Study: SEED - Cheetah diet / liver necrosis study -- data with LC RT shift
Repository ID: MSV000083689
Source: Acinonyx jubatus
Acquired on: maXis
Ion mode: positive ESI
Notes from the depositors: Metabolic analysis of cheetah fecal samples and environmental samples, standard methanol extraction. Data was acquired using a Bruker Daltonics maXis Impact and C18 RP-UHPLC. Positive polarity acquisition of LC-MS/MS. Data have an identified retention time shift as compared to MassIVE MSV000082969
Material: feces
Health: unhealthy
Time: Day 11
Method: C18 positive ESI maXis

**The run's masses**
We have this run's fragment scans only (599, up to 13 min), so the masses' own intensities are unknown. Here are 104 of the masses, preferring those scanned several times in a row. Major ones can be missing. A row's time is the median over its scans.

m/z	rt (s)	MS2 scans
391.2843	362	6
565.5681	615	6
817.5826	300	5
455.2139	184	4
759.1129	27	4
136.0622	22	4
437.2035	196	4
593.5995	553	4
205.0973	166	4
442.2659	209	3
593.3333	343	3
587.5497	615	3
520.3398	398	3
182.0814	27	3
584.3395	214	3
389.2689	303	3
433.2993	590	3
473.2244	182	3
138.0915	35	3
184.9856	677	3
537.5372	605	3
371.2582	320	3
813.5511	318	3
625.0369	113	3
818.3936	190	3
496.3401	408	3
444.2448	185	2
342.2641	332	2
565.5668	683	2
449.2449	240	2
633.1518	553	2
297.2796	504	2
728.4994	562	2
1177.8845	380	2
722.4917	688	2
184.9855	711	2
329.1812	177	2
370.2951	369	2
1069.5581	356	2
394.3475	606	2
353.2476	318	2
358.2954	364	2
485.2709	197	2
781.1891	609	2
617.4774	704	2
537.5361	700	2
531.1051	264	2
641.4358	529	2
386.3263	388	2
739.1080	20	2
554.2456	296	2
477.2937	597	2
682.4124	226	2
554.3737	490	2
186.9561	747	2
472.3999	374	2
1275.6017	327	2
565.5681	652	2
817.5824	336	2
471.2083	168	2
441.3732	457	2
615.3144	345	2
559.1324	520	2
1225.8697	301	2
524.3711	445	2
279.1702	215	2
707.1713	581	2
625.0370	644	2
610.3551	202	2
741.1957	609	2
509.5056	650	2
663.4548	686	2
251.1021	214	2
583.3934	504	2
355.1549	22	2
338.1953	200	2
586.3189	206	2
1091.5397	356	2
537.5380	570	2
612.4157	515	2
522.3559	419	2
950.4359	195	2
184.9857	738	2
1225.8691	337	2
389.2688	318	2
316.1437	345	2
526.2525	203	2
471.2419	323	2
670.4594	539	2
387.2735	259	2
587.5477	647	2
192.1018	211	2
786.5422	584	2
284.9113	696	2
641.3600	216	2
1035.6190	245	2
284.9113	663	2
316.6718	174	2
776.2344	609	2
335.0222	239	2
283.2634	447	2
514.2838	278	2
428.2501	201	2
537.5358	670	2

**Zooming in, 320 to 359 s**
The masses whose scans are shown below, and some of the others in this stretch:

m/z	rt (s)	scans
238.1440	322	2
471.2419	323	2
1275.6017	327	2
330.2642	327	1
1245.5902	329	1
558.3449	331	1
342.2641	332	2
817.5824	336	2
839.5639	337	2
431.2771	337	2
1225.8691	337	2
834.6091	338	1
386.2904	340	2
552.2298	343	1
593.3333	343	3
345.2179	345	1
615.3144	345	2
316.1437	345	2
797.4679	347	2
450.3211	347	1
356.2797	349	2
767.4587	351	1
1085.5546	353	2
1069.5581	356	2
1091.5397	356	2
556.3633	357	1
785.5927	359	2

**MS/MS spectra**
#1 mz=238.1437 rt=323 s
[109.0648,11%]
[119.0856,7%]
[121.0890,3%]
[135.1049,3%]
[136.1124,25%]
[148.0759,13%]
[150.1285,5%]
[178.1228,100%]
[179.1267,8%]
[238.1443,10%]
Assigned product ions: 178.1228 C11H16NO+, 148.0759 C9H10NO+, 136.1124 C9H14N+, 109.0648 C7H9O+. Likely formula C13H19NO3 ([M+H]+, ion C13H20NO3+).

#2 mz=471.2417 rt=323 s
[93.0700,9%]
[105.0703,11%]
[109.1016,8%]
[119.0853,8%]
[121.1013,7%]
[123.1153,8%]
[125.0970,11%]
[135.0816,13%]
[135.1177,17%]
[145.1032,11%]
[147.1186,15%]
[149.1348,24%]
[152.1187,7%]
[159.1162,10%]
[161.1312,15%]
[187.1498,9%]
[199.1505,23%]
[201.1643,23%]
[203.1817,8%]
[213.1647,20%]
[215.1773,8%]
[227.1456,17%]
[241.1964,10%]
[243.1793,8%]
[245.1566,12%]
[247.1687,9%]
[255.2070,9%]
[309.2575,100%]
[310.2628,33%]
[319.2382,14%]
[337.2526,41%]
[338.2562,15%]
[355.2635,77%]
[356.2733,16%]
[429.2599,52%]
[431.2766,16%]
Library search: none. No formula scored well. By mass alone: 152.1187 C8H14N3+, 119.0853 C9H11+, 109.1016 C8H13+, 105.0703 C8H9+, 93.0700 C7H9+.

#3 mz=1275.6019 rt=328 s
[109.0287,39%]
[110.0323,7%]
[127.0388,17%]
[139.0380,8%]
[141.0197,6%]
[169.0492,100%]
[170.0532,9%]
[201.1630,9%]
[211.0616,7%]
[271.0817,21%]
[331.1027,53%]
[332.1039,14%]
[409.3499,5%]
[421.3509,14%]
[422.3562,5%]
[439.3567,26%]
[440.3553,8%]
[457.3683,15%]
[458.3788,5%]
Fragments: 439.3567 C30H47O2+, 331.1027 C14H19O9+, 271.0817 C12H15O7+, 169.0492 C8H9O4+, 127.0388 C6H7O3+, 109.0287 C6H5O2+. [M+H]+ of C61H94O28; probably Soyasaponin Af, CC(=O)OCC1OC(OC2C(O)COC(OC3C(O)C(C)(C)CC4C5=CCC6C7(C)CCC(OC8OC(C(=O)O)C(O)C(O)C8OC8OC(CO)C(O)C(O)C8O)C(C)(CO)C7CCC6(C)C5(C)CCC43C)C2O)C(OC(C)=O)C(OC(C)=O)C1OC(C)=O or a near isomer.

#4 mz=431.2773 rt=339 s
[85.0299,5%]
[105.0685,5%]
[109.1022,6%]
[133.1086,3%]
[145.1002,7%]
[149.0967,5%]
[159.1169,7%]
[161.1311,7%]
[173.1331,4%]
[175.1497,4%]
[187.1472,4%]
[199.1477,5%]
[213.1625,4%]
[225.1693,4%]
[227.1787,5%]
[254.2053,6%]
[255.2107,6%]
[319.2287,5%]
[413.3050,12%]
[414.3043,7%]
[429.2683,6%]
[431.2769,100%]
The ion is C24H40NaO5+. This scan alone may not settle the call.

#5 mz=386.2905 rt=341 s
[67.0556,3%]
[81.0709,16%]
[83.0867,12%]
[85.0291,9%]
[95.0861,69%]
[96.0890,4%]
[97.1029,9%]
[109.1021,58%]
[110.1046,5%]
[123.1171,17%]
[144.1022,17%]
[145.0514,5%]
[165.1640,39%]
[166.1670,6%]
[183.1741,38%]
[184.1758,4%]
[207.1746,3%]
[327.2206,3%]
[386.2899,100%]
Fragments: 165.1640 C12H21+, 109.1021 C8H13+, 95.0861 C7H11+. Likely formula C21H39NO5 ([M+H]+, ion C21H40NO5+).

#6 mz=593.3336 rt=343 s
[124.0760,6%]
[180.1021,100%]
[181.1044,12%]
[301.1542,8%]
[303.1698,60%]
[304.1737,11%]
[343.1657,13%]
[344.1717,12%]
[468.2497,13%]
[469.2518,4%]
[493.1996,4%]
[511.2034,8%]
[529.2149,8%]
Fragments: 468.2497 C26H34N3O5+, 303.1698 C17H23N2O3+, 180.1021 C10H14NO2+. Tentatively Urobilinogen, CCC1=C(C)C(Cc2[nH]c(Cc3[nH]c(CC4NC(=O)C(C)=C4CC)c(C)c3CCC(=O)O)c(CCC(=O)O)c2C)NC1=O (C33H44N4O6, [M+H]+). Class: Tetrapyrroles and derivatives.
Chance of each structure for C33H44N4O6 [M+H]+: 0.63 Urobilinogen, CCC1=C(C)C(Cc2[nH]c(Cc3[nH]c(CC4NC(=O)C(C)=C4CC)c(C)c3CCC(=O)O)c(CCC(=O)O)c2C)NC1=O | 0.06 CCC1=C(C)C(Cc2[nH]c(Cc3[nH]c(CC4NC(=O)C(CC)=C4C)c(C)c3CCC(=O)O)c(CCC(=O)O)c2C)NC1=O | 0.31 other

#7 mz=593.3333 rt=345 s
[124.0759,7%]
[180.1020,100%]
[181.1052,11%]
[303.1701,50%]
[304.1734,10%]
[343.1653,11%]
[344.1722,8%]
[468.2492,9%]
Fragments: 343.1653 C19H23N2O4+, 303.1701 C17H23N2O3+, 180.1020 C10H14NO2+. Tentatively Urobilinogen, CCC1=C(C)C(Cc2[nH]c(Cc3[nH]c(CC4NC(=O)C(C)=C4CC)c(C)c3CCC(=O)O)c(CCC(=O)O)c2C)NC1=O (C33H44N4O6, [M+H]+).
Chance of each structure for C33H44N4O6 [M+H]+: 0.69 Urobilinogen, CCC1=C(C)C(Cc2[nH]c(Cc3[nH]c(CC4NC(=O)C(C)=C4CC)c(C)c3CCC(=O)O)c(CCC(=O)O)c2C)NC1=O | 0.06 CCC1=C(C)C(Cc2[nH]c(Cc3[nH]c(CC4NC(=O)C(CC)=C4C)c(C)c3CCC(=O)O)c(CCC(=O)O)c2C)NC1=O | 0.25 other

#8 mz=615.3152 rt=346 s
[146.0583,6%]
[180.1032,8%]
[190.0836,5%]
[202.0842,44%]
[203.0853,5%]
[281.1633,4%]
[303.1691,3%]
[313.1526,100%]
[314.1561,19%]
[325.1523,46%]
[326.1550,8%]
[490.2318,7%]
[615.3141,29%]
Comes out with scan 6, and the two masses fit one molecule, C33H44N4O6, as [M+H]+ there and [M+Na]+ here. Fragment formulas: 313.1526 C16H22N2NaO3+, 202.0842 C10H13NNaO2+, 180.1032 C10H14NO2+. Likely Urobilinogen, CCC1=C(C)C(Cc2[nH]c(Cc3[nH]c(CC4NC(=O)C(C)=C4CC)c(C)c3CCC(=O)O)c(CCC(=O)O)c2C)NC1=O (C33H44N4O6, [M+Na]+).
Chance of each structure for C33H44N4O6 [M+Na]+: 0.72 Urobilinogen, CCC1=C(C)C(Cc2[nH]c(Cc3[nH]c(CC4NC(=O)C(C)=C4CC)c(C)c3CCC(=O)O)c(CCC(=O)O)c2C)NC1=O | 0.08 CCC1=C(C)C(Cc2[nH]c(Cc3[nH]c(CC4NC(=O)C(CC)=C4C)c(C)c3CCC(=O)O)c(CCC(=O)O)c2C)NC1=O | 0.20 other

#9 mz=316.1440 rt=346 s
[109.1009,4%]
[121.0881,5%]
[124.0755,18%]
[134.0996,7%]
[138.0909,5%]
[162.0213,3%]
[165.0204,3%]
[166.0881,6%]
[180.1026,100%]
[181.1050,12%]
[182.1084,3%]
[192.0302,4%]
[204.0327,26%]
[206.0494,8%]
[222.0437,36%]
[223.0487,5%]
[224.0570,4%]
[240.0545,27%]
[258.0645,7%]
Likely calcium adduct ion: CaC13H26NO5+.

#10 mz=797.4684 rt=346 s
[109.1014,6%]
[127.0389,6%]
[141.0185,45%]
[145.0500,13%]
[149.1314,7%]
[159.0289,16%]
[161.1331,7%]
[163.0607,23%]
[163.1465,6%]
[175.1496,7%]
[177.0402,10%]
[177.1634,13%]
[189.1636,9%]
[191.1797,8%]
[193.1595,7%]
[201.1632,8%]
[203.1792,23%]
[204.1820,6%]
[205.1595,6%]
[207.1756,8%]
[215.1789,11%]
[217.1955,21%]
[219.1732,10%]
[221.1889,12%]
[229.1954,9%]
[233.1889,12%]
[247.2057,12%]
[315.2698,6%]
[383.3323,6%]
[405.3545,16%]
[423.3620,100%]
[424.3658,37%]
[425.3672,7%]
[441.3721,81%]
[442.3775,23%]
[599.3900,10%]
Assigned ions: 441.3721 C30H49O2+, 423.3620 C30H47O+. Tentatively Soyasaponin III, CC1(C)CC(O)C2(C)CCC3(C)C(=CCC4C5(C)CCC(OC6OC(C(=O)O)C(O)C(O)C6OC6OC(CO)C(O)C(O)C6O)C(C)(CO)C5CCC43C)C2C1 or a related isomer (C42H68O14, [M+H]+).

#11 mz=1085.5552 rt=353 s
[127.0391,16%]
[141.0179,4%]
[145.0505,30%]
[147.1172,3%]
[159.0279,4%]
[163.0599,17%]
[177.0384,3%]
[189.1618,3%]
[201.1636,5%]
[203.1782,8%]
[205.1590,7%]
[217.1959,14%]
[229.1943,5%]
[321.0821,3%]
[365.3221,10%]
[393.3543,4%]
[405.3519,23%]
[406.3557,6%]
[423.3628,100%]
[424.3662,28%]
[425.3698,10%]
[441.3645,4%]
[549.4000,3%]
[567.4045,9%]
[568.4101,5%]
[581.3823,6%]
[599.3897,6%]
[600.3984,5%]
Assigned product ions: 423.3628 C30H47O+, 405.3519 C30H45+, 145.0505 C6H9O4+. Tentatively CC1=C(O)C(=O)CC(OC2CC(C)(C)CC3C4=CCC5C6(C)CCC(OC7OC(C(=O)O)C(O)C(O)C7OC7OC(CO)C(O)C(O)C7OC7OC(CO)C(O)C(O)C7O)C(C)(CO)C6CCC5(C)C4(C)CCC23C)O1 or a related isomer (C54H84O22, [M+H]+).

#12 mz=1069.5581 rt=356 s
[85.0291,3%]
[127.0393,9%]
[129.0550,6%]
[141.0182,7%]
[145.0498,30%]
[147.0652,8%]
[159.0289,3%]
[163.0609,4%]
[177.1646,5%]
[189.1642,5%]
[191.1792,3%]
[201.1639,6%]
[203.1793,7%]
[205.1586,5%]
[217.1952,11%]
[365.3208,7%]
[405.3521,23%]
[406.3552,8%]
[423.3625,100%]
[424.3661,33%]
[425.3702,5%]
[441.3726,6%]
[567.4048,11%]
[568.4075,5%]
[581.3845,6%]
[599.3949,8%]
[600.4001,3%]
Fragment formulas: 423.3625 C30H47O+, 405.3521 C30H45+, 217.1952 C16H25+, 145.0498 C6H9O4+. [M+H]+ of C54H84O21; probably Soyasaponin bg, CC1=C(O)C(=O)CC(OC2CC(C)(C)CC3C4=CCC5C6(C)CCC(OC7OC(C(=O)O)C(O)C(O)C7OC7OC(CO)C(O)C(O)C7OC7OC(C)C(O)C(O)C7O)C(C)(CO)C6CCC5(C)C4(C)CCC23C)O1 or a near isomer.

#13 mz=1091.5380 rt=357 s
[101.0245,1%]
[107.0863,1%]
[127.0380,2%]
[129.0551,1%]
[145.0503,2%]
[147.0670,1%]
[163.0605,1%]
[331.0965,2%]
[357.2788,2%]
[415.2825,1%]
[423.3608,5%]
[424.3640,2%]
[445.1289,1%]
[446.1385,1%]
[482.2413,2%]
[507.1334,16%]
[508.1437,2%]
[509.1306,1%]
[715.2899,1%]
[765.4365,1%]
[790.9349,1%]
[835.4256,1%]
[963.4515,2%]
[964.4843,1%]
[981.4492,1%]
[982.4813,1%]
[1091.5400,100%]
Elutes with scan 12, and together they fit one molecule, C54H84O21, as [M+H]+ there and [M+Na]+ here. Assigned ions: 507.1334 C18H28NaO15+, 423.3608 C28H48NaO+, 331.0965 C21H15O4+. [M+Na]+ of C54H84O21; probably Soyasaponin bg, CC1=C(O)C(=O)CC(OC2CC(C)(C)CC3C4=CCC5C6(C)CCC(OC7OC(C(=O)O)C(O)C(O)C7OC7OC(CO)C(O)C(O)C7OC7OC(C)C(O)C(O)C7O)C(C)(CO)C6CCC5(C)C4(C)CCC23C)O1 or a near isomer.

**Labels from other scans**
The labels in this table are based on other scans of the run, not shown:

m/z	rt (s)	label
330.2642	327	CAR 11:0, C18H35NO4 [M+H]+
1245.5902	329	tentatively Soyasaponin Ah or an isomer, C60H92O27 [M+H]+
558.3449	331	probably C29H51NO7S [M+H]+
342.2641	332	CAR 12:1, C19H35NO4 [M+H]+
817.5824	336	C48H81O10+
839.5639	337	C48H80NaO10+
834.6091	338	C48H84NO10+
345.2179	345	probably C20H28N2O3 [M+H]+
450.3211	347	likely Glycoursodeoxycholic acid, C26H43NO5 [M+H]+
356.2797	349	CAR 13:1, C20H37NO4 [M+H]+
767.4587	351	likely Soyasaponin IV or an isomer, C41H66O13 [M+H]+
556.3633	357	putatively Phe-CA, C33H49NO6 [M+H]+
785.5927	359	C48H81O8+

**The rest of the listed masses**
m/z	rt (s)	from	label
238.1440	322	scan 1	probably C13H19NO3 [M+H]+
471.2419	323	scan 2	not assigned
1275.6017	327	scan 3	likely Soyasaponin Af or an isomer, C61H94O28 [M+H]+
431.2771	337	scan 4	probably C24H40NaO5+
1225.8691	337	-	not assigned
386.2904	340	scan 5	probably C21H39NO5 [M+H]+
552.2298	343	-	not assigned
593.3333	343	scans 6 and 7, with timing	probably [M+H]+ of the molecule that gives 615.3144 (likely Urobilinogen)
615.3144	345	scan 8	likely Urobilinogen, C33H44N4O6 [M+Na]+
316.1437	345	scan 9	probably a calcium adduct ion
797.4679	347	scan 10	tentatively Soyasaponin III or an isomer, C42H68O14 [M+H]+
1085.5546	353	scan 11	tentatively CC1=C(O)C(=O)CC(OC2CC(C)(C)CC3C4=CCC5C6(C)CCC(OC7OC(C(=O)O)C(O)C(O)C7OC7OC(CO)C(O)C(O)C7OC7OC(CO)C(O)C(O)C7O)C(C)(CO)C6CCC5(C)C4(C)CCC23C)O1 or an isomer, C54H84O22 [M+H]+
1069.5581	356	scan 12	likely Soyasaponin bg or an isomer, C54H84O21 [M+H]+
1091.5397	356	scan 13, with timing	probably [M+Na]+ of the molecule that gives 1069.5581 (likely Soyasaponin bg or an isomer)

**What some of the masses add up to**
- At 345 s, 2 masses probably come from one molecule, likely Urobilinogen (C33H44N4O6): 615.3144 [M+Na]+ and 593.3333 [M+H]+.
- At 356 s, 2 masses probably come from one molecule, likely Soyasaponin bg or an isomer (C54H84O21): 1069.5581 [M+H]+ and 1091.5397 [M+Na]+.